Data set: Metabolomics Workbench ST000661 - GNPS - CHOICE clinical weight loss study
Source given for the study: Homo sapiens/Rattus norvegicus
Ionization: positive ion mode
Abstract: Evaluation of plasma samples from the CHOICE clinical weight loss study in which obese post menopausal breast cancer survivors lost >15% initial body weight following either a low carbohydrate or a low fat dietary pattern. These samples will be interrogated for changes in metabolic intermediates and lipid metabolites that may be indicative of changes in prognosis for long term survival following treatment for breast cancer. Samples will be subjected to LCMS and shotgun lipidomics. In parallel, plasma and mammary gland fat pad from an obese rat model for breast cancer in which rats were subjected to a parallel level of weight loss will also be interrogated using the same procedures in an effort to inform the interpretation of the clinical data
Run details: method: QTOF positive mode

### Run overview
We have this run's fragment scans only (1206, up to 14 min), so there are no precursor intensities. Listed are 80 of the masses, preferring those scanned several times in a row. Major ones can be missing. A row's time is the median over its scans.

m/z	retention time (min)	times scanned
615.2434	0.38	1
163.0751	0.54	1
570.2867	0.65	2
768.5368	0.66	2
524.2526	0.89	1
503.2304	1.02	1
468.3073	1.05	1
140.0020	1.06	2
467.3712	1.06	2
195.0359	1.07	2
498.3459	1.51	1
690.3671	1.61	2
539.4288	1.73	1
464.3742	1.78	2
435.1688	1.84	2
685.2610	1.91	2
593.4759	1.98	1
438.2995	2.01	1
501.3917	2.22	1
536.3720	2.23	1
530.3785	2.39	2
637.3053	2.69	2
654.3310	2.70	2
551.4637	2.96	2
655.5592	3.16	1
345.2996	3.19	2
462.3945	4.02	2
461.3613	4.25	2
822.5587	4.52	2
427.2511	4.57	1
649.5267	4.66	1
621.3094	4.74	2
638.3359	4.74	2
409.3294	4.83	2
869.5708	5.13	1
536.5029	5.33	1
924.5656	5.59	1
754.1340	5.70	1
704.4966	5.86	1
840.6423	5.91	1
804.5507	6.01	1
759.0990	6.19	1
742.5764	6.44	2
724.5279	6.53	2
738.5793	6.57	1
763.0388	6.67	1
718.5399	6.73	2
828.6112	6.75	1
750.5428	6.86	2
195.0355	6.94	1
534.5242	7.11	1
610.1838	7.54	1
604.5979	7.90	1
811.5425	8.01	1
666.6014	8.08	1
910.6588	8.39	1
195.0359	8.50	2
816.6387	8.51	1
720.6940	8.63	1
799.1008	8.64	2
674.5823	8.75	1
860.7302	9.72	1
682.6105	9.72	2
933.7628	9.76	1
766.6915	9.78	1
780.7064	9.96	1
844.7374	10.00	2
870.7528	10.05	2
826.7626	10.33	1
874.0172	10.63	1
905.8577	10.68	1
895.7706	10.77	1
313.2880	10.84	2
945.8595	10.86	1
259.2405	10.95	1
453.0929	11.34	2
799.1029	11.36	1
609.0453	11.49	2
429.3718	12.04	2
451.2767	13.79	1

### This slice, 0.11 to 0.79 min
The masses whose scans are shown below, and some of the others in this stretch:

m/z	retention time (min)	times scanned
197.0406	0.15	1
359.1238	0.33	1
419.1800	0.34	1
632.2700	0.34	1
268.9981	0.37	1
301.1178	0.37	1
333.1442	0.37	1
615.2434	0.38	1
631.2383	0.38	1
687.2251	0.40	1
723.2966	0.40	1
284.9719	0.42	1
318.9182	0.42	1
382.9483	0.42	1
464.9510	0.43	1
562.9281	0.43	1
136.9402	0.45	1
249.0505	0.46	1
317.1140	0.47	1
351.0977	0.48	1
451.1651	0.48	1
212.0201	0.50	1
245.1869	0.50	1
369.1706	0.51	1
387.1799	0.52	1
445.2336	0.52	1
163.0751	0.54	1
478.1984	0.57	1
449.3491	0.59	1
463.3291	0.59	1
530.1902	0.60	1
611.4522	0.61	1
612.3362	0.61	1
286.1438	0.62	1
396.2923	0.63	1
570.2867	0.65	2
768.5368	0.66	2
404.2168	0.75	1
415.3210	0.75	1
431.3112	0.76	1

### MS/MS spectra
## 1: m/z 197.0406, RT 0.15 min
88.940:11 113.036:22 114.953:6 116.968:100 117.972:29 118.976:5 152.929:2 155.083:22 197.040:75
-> Reads as inorganic or metal-containing ion. Estimated probability 0.80.

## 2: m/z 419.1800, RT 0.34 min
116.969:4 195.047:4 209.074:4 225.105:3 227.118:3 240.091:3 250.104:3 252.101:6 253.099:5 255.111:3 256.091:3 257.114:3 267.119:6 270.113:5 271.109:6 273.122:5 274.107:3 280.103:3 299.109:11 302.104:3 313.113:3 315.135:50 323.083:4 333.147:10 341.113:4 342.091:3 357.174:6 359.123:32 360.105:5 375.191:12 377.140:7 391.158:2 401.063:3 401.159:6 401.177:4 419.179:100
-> Neutral losses: CO2 to 375.191, C6H10O4 to 273.122.

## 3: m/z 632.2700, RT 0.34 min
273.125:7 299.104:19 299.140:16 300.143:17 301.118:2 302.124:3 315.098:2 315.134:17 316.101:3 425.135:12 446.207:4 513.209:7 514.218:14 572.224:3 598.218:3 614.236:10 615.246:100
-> Neutral losses: NH3 to 615.246.

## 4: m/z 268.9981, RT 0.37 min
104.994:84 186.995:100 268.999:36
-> Likely salt cluster ion: C6H9O6Na4+. Estimated probability 0.97.

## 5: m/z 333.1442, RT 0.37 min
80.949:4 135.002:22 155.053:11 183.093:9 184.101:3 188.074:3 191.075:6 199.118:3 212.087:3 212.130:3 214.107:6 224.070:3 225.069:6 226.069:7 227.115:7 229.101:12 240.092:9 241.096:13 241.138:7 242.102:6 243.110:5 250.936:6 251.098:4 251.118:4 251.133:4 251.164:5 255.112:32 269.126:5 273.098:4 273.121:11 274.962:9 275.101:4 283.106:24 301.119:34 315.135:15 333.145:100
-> Tentative composition C17H21N2O5+. Possibly formed in the source.

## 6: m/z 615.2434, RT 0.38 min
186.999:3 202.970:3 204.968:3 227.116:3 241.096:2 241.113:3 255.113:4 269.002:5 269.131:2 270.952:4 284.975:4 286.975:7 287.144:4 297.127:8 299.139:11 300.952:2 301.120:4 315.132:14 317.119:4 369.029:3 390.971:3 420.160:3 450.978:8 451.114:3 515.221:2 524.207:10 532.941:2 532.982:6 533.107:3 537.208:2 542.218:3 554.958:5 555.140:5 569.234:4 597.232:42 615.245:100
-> Tentative composition C33H35N4O8+. A better scan would help confirm this.

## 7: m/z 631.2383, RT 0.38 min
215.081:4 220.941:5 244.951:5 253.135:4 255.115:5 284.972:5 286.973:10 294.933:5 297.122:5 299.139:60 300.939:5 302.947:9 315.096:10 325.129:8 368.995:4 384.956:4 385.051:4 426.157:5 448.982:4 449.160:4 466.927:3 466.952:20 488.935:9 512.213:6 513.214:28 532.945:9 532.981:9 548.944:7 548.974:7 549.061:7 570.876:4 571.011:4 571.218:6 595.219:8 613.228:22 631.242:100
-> C33H35N4O9+; most likely C33H34N4O9 as [M+H]+. No structure assigned. Estimated probability 0.86. Class: Tetrapyrroles and derivatives. A better scan would help confirm this.
Assigned peaks: m/z 215.081 C12H11N2O2+ | m/z 253.135 C16H17N2O+ | m/z 255.115 C15H15N2O2+ | m/z 299.139 C17H19N2O3+ | m/z 426.157 C23H24NO7+ | m/z 571.218 C31H31N4O7+ loss of C2H4O2 | m/z 595.219 C33H31N4O7+ loss of 2 H2O | m/z 613.228 C33H33N4O8+ loss of H2O | m/z 631.242 C33H35N4O9+ precursor

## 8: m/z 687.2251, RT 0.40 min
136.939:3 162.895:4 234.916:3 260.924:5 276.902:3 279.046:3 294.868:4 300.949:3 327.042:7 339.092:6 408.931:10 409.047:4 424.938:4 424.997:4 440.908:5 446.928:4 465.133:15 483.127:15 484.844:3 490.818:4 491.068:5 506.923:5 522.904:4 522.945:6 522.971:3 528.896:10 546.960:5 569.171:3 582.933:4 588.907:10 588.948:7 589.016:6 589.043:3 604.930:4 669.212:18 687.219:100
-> Ranked ion formulas (unconfirmed): C29H39N2O17+, score 0.46.

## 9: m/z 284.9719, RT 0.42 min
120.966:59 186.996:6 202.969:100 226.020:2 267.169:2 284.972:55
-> Reads as inorganic or metal-containing ion. Estimated probability 0.80.

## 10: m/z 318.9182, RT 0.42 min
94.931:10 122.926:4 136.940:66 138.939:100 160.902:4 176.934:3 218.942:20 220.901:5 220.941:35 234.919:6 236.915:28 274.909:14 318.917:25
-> Reads as inorganic or metal-containing ion. Estimated probability 0.80.

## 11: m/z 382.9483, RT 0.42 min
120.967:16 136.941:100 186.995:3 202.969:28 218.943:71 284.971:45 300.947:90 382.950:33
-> Reads as inorganic or metal-containing ion. Estimated probability 0.80.

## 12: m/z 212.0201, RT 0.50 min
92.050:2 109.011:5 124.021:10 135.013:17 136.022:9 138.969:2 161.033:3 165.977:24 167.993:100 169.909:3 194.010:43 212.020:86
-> Tentative composition C9H10NOS2+. This spectrum alone may not be enough to confirm it.

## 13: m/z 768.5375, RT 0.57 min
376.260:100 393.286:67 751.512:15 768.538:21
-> Tentatively CC(C)(C)C(=O)Nc1cc(NC(=O)C(C)(C)C)cc(NC(=O)C(C)(C)C)c1 (C21H33N3O3, [2M+NH4]+). Another ion of the same compound would help confirm this. Estimated probability 0.61.
Assigned peaks: m/z 376.260 C21H34N3O3+ | m/z 393.286 C21H37N4O3+ | m/z 751.512 C42H67N6O6+ loss of NH3 | m/z 768.538 C42H70N7O6+ precursor

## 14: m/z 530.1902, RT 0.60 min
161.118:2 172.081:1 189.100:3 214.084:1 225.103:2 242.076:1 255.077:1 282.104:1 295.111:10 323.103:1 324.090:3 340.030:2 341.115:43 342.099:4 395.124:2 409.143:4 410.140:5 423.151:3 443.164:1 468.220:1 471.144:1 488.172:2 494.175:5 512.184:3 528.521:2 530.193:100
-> Ranked ion formulas (unconfirmed): C29H28N3O7+, score 0.20.

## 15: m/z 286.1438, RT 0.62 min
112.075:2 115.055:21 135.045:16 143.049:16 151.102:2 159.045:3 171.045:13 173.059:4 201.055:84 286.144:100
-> Putatively Piperine (C17H19NO3, [M+H]+): O=C(C=CC=Cc1ccc2c(c1)OCO2)N1CCCCC1.
Assigned peaks: m/z 115.055 C9H7+ loss of C8H13NO3 | m/z 135.045 C8H7O2+ loss of C9H13NO | m/z 143.049 C10H7O+ loss of C7H13NO2 | m/z 159.045 C10H7O2+ loss of C7H13NO | m/z 171.045 C11H7O2+ loss of C6H13NO | m/z 201.055 C12H9O3+ loss of C5H11N | m/z 286.144 C17H20NO3+ precursor

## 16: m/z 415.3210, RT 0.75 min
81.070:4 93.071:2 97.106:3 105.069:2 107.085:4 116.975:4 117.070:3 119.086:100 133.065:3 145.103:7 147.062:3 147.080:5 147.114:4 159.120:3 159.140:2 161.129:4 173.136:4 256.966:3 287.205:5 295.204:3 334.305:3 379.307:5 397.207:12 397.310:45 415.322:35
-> The ion is C27H43O3+. A better scan would help confirm this. Estimated probability 0.98.
Assigned peaks: m/z 119.086 C9H11+ | m/z 147.080 C10H11O+ | m/z 397.310 C27H41O2+ loss of H2O | m/z 415.322 C27H43O3+ precursor
Ranked candidates: CC(CCCC(C)C1CCC2C3=CC=C4CC(O)CCC4(C)C3CCC21C)C(=O)O as [M+H]+: 6% | trihydroxycholestanoic acid, CC(CCCC(C)C1CCC2C3C(O)CC4CC(O)CCC4(C)C3CC(O)C12C)C(=O)O as [M+H-2H2O]+: 4% | other: 90%

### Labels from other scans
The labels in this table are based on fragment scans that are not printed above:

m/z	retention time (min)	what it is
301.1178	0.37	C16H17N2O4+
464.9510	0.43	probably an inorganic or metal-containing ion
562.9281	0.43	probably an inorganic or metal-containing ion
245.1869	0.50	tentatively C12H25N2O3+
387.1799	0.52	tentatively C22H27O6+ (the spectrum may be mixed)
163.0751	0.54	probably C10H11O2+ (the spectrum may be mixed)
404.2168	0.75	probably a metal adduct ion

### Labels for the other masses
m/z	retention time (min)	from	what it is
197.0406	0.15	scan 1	probably an inorganic or metal-containing ion
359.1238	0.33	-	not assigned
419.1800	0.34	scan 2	not assigned
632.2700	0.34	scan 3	not assigned
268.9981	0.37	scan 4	probably a salt cluster ion
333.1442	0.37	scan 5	tentatively C17H21N2O5+
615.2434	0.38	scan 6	tentatively C33H35N4O8+
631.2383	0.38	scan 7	probably C33H34N4O9 [M+H]+
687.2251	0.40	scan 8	not assigned
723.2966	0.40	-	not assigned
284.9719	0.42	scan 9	probably an inorganic or metal-containing ion
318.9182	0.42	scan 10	probably an inorganic or metal-containing ion
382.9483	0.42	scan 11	probably an inorganic or metal-containing ion
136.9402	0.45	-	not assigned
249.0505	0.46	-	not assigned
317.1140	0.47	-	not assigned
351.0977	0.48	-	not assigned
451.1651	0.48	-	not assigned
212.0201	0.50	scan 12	tentatively C9H10NOS2+
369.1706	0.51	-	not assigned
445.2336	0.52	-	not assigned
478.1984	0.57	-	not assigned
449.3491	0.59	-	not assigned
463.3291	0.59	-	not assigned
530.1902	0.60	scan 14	not assigned
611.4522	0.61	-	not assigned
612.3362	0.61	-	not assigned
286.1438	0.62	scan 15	putatively Piperine, C17H19NO3 [M+H]+
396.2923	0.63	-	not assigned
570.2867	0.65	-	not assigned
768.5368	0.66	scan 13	tentatively CC(C)(C)C(=O)Nc1cc(NC(=O)C(C)(C)C)cc(NC(=O)C(C)(C)C)c1, C21H33N3O3 [2M+NH4]+, usually a lab contaminant
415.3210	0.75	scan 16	probably C27H43O3+
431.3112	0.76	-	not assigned